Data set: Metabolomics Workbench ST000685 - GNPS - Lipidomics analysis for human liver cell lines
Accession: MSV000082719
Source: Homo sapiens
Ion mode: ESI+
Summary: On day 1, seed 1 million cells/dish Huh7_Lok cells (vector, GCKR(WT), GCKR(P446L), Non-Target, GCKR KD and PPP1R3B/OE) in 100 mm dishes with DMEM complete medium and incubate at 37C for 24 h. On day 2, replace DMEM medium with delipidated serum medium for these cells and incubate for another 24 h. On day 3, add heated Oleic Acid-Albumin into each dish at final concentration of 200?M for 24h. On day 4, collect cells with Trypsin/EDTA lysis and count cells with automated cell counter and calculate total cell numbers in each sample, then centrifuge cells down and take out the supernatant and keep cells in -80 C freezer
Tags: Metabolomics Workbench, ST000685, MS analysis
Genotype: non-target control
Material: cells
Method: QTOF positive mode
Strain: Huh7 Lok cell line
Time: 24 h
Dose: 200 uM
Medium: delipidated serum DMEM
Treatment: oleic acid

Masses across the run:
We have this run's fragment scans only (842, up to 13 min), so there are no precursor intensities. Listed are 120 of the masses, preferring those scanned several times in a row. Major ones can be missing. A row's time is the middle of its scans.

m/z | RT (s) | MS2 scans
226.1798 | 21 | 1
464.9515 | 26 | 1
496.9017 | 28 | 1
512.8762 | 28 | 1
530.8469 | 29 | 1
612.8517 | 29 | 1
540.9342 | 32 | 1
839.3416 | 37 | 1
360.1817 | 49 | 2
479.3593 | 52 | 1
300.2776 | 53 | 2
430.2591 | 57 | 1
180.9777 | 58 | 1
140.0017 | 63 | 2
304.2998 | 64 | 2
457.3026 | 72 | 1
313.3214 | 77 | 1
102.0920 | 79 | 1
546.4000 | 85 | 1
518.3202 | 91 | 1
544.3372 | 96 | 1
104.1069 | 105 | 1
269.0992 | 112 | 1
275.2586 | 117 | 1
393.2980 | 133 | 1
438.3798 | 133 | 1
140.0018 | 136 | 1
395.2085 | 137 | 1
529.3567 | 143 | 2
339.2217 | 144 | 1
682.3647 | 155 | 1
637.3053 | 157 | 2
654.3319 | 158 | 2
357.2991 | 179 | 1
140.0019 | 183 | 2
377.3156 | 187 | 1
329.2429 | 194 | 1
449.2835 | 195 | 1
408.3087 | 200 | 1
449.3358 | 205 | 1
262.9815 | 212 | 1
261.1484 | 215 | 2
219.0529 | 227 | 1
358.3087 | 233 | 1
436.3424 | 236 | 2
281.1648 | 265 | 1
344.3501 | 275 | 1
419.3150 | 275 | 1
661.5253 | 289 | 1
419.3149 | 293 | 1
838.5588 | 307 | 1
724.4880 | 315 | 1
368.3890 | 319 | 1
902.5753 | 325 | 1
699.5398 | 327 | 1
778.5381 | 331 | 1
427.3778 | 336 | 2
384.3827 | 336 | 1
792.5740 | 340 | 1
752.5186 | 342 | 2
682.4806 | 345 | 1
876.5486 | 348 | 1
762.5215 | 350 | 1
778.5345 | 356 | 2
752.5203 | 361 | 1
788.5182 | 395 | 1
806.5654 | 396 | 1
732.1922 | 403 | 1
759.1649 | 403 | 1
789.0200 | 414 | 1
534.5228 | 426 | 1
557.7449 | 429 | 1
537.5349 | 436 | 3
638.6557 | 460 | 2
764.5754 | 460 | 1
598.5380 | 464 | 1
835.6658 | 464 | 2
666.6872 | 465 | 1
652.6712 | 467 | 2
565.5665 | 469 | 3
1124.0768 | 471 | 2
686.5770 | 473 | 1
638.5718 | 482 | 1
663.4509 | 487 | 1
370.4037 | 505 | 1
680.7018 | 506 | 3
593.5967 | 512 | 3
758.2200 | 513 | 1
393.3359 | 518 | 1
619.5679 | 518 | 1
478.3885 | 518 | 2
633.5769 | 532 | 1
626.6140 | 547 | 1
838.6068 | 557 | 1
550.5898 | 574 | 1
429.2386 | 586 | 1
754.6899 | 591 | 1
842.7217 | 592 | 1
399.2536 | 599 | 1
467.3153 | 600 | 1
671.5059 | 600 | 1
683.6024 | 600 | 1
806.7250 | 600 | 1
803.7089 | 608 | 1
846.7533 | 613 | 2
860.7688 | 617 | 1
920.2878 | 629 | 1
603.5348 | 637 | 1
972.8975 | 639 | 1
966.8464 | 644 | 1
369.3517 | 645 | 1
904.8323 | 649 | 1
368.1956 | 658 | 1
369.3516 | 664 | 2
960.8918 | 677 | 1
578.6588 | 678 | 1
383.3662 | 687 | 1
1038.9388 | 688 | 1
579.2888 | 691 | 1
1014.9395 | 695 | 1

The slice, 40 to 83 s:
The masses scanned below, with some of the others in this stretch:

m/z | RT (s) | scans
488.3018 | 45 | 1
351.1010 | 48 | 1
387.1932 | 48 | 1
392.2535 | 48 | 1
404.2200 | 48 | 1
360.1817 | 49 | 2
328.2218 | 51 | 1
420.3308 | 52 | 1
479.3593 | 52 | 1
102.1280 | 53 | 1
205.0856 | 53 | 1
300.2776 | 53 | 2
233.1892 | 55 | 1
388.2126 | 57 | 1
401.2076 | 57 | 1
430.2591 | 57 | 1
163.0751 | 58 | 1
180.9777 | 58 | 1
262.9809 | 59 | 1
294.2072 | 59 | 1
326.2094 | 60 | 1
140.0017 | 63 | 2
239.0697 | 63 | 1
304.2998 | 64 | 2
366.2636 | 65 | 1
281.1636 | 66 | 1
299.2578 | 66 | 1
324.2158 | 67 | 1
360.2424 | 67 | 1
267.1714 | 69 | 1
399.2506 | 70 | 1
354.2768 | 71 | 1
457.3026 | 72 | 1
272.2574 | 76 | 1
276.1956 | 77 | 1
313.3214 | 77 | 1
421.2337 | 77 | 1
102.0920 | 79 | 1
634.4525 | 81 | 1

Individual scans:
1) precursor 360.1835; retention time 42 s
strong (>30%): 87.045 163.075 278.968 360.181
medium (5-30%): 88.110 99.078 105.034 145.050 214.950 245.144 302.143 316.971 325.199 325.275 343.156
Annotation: Tentative composition C20H26NO5+. A better scan would help confirm this. Estimated probability 0.80.
Peak formulas, by exact mass:
m/z 360.181 precursor
m/z 163.075 C10H11O2+
m/z 145.050 C6H9O4+
m/z 105.034 C7H5O+

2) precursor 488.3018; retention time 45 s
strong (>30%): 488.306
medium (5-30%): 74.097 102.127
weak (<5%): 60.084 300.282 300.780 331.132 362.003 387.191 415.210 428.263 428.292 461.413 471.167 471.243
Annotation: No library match. No formula scored well. Small ions: 102.127 C6H16N+, 74.097 C4H12N+.

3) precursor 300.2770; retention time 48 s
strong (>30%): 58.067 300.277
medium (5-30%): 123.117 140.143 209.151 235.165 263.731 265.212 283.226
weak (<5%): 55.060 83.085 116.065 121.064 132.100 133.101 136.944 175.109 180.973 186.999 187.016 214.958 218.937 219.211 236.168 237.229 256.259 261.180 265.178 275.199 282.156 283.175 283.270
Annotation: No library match. No formula scored well.

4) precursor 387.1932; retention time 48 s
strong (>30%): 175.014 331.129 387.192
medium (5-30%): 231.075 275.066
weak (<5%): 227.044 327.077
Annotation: Tentative composition C21H27N2O5+. A better scan would help confirm this. Estimated probability 0.67.
Peak formulas, by exact mass:
m/z 387.192 precursor
m/z 331.129 C17H19N2O5+ loss of C4H8
m/z 275.066 C13H11N2O5+
m/z 231.075 C12H11N2O3+
m/z 227.044 C12H7N2O3+

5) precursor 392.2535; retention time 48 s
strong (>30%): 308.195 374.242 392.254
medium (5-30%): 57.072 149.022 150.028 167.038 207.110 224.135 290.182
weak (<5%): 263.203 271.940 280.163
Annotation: C21H34N3O4+; most likely C21H33N3O4 as [M+H]+. No structure assigned. Estimated probability 0.89. Likely class: Benzene and substituted derivatives. A better scan would help confirm this.
Chance of each structure for C21H33N3O4 [M+H]+:
CC(C)(C)C(=O)Nc1cc(NC(=O)C(C)(C)C)c(O)c(NC(=O)C(C)(C)C)c1 (in silico), p=0.04
CC(C)CC(=O)Nc1cc(NC(=O)CC(C)C)c(O)c(NC(=O)CC(C)C)c1 (in silico), p=0.03
CCCCC(=O)Nc1cc(NC(=O)CCCC)c(O)c(NC(=O)CCCC)c1 (in silico), p=0.03
other, p=0.90
Peak formulas, by exact mass:
m/z 392.254 precursor
m/z 374.242 C21H32N3O3+ loss of H2O
m/z 308.195 C16H26N3O3+ loss of C5H8O
m/z 150.028 C6H4N3O2+

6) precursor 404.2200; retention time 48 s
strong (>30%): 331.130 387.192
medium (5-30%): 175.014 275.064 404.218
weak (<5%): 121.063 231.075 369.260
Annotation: Likely metal adduct ion. Estimated probability 0.57.

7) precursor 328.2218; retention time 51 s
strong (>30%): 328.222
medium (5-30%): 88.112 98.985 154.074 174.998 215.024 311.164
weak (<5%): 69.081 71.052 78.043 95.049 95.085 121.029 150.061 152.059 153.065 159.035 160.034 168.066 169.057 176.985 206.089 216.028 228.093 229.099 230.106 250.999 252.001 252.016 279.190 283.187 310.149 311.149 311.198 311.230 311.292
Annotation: Tentative composition C16H30N3O4+. The call may need more than this one scan.

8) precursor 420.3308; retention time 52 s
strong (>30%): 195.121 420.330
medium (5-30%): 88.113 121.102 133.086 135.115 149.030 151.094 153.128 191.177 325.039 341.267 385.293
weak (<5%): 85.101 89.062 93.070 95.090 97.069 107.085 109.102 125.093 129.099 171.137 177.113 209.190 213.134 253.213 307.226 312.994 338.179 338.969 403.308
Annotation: C22H46NO6+; most likely C22H42O6 as [M+NH4]+. No structure assigned. Estimated probability 0.80.
Peak formulas, by exact mass:
m/z 420.330 precursor
m/z 385.293 C22H41O5+ loss of H2O + NH3
m/z 341.267 C20H37O4+
m/z 307.226 C19H31O3+
m/z 209.190 C14H25O+
m/z 195.121 C8H19O5+
m/z 171.137 C10H19O2+
m/z 135.115 C10H15+
m/z 121.102 C9H13+
m/z 107.085 C8H11+
m/z 93.070 C7H9+

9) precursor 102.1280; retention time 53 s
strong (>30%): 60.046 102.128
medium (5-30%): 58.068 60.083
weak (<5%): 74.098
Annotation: Tentative composition C6H16N+. Much of the strong signal is not assigned to this ion.

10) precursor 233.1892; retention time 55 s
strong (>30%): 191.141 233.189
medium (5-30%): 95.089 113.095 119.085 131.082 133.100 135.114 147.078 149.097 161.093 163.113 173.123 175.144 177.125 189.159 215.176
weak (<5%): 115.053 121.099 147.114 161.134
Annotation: C16H25O+; most likely C16H24O as [M+H]+. No structure assigned. A better scan would help confirm this. Estimated probability 0.74.
Peak formulas, by exact mass:
m/z 233.189 precursor
m/z 191.141 C13H19O+ loss of C3H6
m/z 133.100 C10H13+
m/z 119.085 C9H11+
m/z 115.053 C9H7+
m/z 113.095 C7H13O+

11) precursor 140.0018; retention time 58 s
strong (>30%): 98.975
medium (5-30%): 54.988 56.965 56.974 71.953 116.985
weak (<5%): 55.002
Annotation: Likely inorganic or metal-containing ion. Estimated probability 0.80.

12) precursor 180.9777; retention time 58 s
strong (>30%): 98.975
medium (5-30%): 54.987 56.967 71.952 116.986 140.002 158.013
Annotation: Likely inorganic or metal-containing ion. Estimated probability 0.80.

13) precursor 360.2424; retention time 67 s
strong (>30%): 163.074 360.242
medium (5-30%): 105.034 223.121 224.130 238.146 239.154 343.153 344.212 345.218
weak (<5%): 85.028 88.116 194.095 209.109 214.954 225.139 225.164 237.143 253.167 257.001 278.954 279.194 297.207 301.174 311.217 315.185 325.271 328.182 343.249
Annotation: Ion formula C24H30N3+; adduct and structure open. Estimated probability 0.91. Likely class: Triphenyl compounds.
Peak formulas, by exact mass:
m/z 360.242 precursor
m/z 345.218 C23H27N3+•
m/z 344.212 C23H26N3+ loss of CH4
m/z 315.185 C22H23N2+ loss of C2H7N
m/z 239.154 C16H19N2+
m/z 238.146 C16H18N2+•
m/z 225.139 C15H17N2+
m/z 224.130 C15H16N2+•
m/z 223.121 C15H15N2+
m/z 194.095 C14H12N+

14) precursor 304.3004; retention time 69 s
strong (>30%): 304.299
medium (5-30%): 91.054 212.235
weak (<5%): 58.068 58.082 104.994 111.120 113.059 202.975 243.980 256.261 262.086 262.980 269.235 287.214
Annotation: Tentative composition C21H38N+. The call may need more than this one scan. Estimated probability 0.65.
Chance of each structure for C21H38N [M]+:
Benzododecinium, CCCCCCCCCCCC[N+](C)(C)Cc1ccccc1, p=0.47
other, p=0.53
Peak formulas, by exact mass:
m/z 304.299 precursor
m/z 212.235 C14H30N+ loss of C7H8
m/z 91.054 C7H7+

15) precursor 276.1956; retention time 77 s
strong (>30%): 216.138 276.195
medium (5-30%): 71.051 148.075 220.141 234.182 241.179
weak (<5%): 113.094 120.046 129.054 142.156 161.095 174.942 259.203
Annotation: Tentative composition C17H26NO2+. This ion alone may not settle the call. Estimated probability 0.83.
Peak formulas, by exact mass:
m/z 276.195 precursor
m/z 234.182 C15H24NO+ loss of C2H2O
m/z 216.138 C14H18NO+ loss of C3H8O
m/z 161.095 C11H13O+
m/z 148.075 C9H10NO+

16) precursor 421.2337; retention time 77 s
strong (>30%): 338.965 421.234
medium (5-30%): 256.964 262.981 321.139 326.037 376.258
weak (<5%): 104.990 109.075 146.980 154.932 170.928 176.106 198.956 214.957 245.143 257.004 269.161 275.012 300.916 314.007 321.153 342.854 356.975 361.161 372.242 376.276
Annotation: Tentative composition C18H39NaO7P+. A better scan would help confirm this.

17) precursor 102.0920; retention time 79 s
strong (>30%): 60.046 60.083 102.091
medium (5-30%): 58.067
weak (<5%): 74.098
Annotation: Tentative composition C5H12NO+.

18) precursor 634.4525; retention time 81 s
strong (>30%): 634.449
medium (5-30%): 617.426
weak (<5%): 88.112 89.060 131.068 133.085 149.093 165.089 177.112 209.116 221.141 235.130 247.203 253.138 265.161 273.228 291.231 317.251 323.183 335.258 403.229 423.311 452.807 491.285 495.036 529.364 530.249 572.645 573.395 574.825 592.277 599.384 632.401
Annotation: [M+NH4]+ of C33H60O10; best candidate, uncertain: Nonoxynol-9, CCCCCCCCCc1ccc(OCCOCCOCCOCCOCCOCCOCCOCCOCCO)cc1. Estimated probability 0.62. Likely class: Phenol ethers.
Chance of each structure for C33H60O10 [M+NH4]+:
Nonoxynol-9, CCCCCCCCCc1ccc(OCCOCCOCCOCCOCCOCCOCCOCCOCCO)cc1, p=0.62
CCC(C)CCC(CC)c1ccc(OCCOCCOCCOCCOCCOCCOCCOCCOCCO)cc1, p=0.07
CCC(C)CC(C)(CC)c1ccc(OCCOCCOCCOCCOCCOCCOCCOCCOCCO)cc1, p=0.06
CCCCCCC(C)(C)c1ccc(OCCOCCOCCOCCOCCOCCOCCOCCOCCO)cc1, p=0.04
other, p=0.21
Peak formulas, by exact mass:
m/z 634.449 precursor
m/z 617.426 C33H61O10+ loss of NH3
m/z 573.395 C31H57O9+ loss of C2H7NO
m/z 491.285 C24H43O10+
m/z 335.258 C21H35O3+
m/z 291.231 C19H31O2+
m/z 247.203 C17H27O+
m/z 177.112 C8H17O4+
m/z 165.089 C10H13O2+
m/z 133.085 C6H13O3+
m/z 89.060 C4H9O2+

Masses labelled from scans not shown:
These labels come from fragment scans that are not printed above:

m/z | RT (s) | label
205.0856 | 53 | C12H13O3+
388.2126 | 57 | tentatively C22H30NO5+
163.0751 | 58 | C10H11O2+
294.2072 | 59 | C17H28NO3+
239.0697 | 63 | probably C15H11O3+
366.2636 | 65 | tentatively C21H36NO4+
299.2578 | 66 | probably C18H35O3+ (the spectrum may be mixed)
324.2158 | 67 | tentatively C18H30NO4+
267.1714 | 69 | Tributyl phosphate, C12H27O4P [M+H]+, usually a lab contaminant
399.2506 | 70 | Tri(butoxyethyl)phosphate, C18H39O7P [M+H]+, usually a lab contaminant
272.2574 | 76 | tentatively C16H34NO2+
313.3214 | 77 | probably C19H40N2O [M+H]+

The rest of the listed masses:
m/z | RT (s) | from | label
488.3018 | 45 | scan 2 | unassigned
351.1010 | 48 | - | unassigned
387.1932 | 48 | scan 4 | tentatively C21H27N2O5+
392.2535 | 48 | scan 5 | probably C21H33N3O4 [M+H]+
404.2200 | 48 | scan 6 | probably a metal adduct ion
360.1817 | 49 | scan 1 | tentatively C20H26NO5+
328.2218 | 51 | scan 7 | tentatively C16H30N3O4+
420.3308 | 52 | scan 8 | probably C22H42O6 [M+NH4]+
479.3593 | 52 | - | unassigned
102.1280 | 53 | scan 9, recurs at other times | tentatively C6H16N+ (the spectrum may be mixed) (perhaps background, or a peak's tail)
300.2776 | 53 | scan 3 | unassigned
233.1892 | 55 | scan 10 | probably C16H24O [M+H]+
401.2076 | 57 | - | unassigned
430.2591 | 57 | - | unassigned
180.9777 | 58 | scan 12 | probably an inorganic or metal-containing ion
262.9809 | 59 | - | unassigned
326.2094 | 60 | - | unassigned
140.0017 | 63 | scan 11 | probably an inorganic or metal-containing ion
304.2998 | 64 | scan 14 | tentatively C21H38N+
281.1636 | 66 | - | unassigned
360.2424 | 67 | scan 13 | C24H30N3+
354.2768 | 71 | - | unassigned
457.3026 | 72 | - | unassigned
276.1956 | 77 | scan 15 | tentatively C17H26NO2+
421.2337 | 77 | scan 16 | tentatively C18H39NaO7P+
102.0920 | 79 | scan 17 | tentatively C5H12NO+
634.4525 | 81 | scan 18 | tentatively Nonoxynol-9, C33H60O10 [M+NH4]+, usually a lab contaminant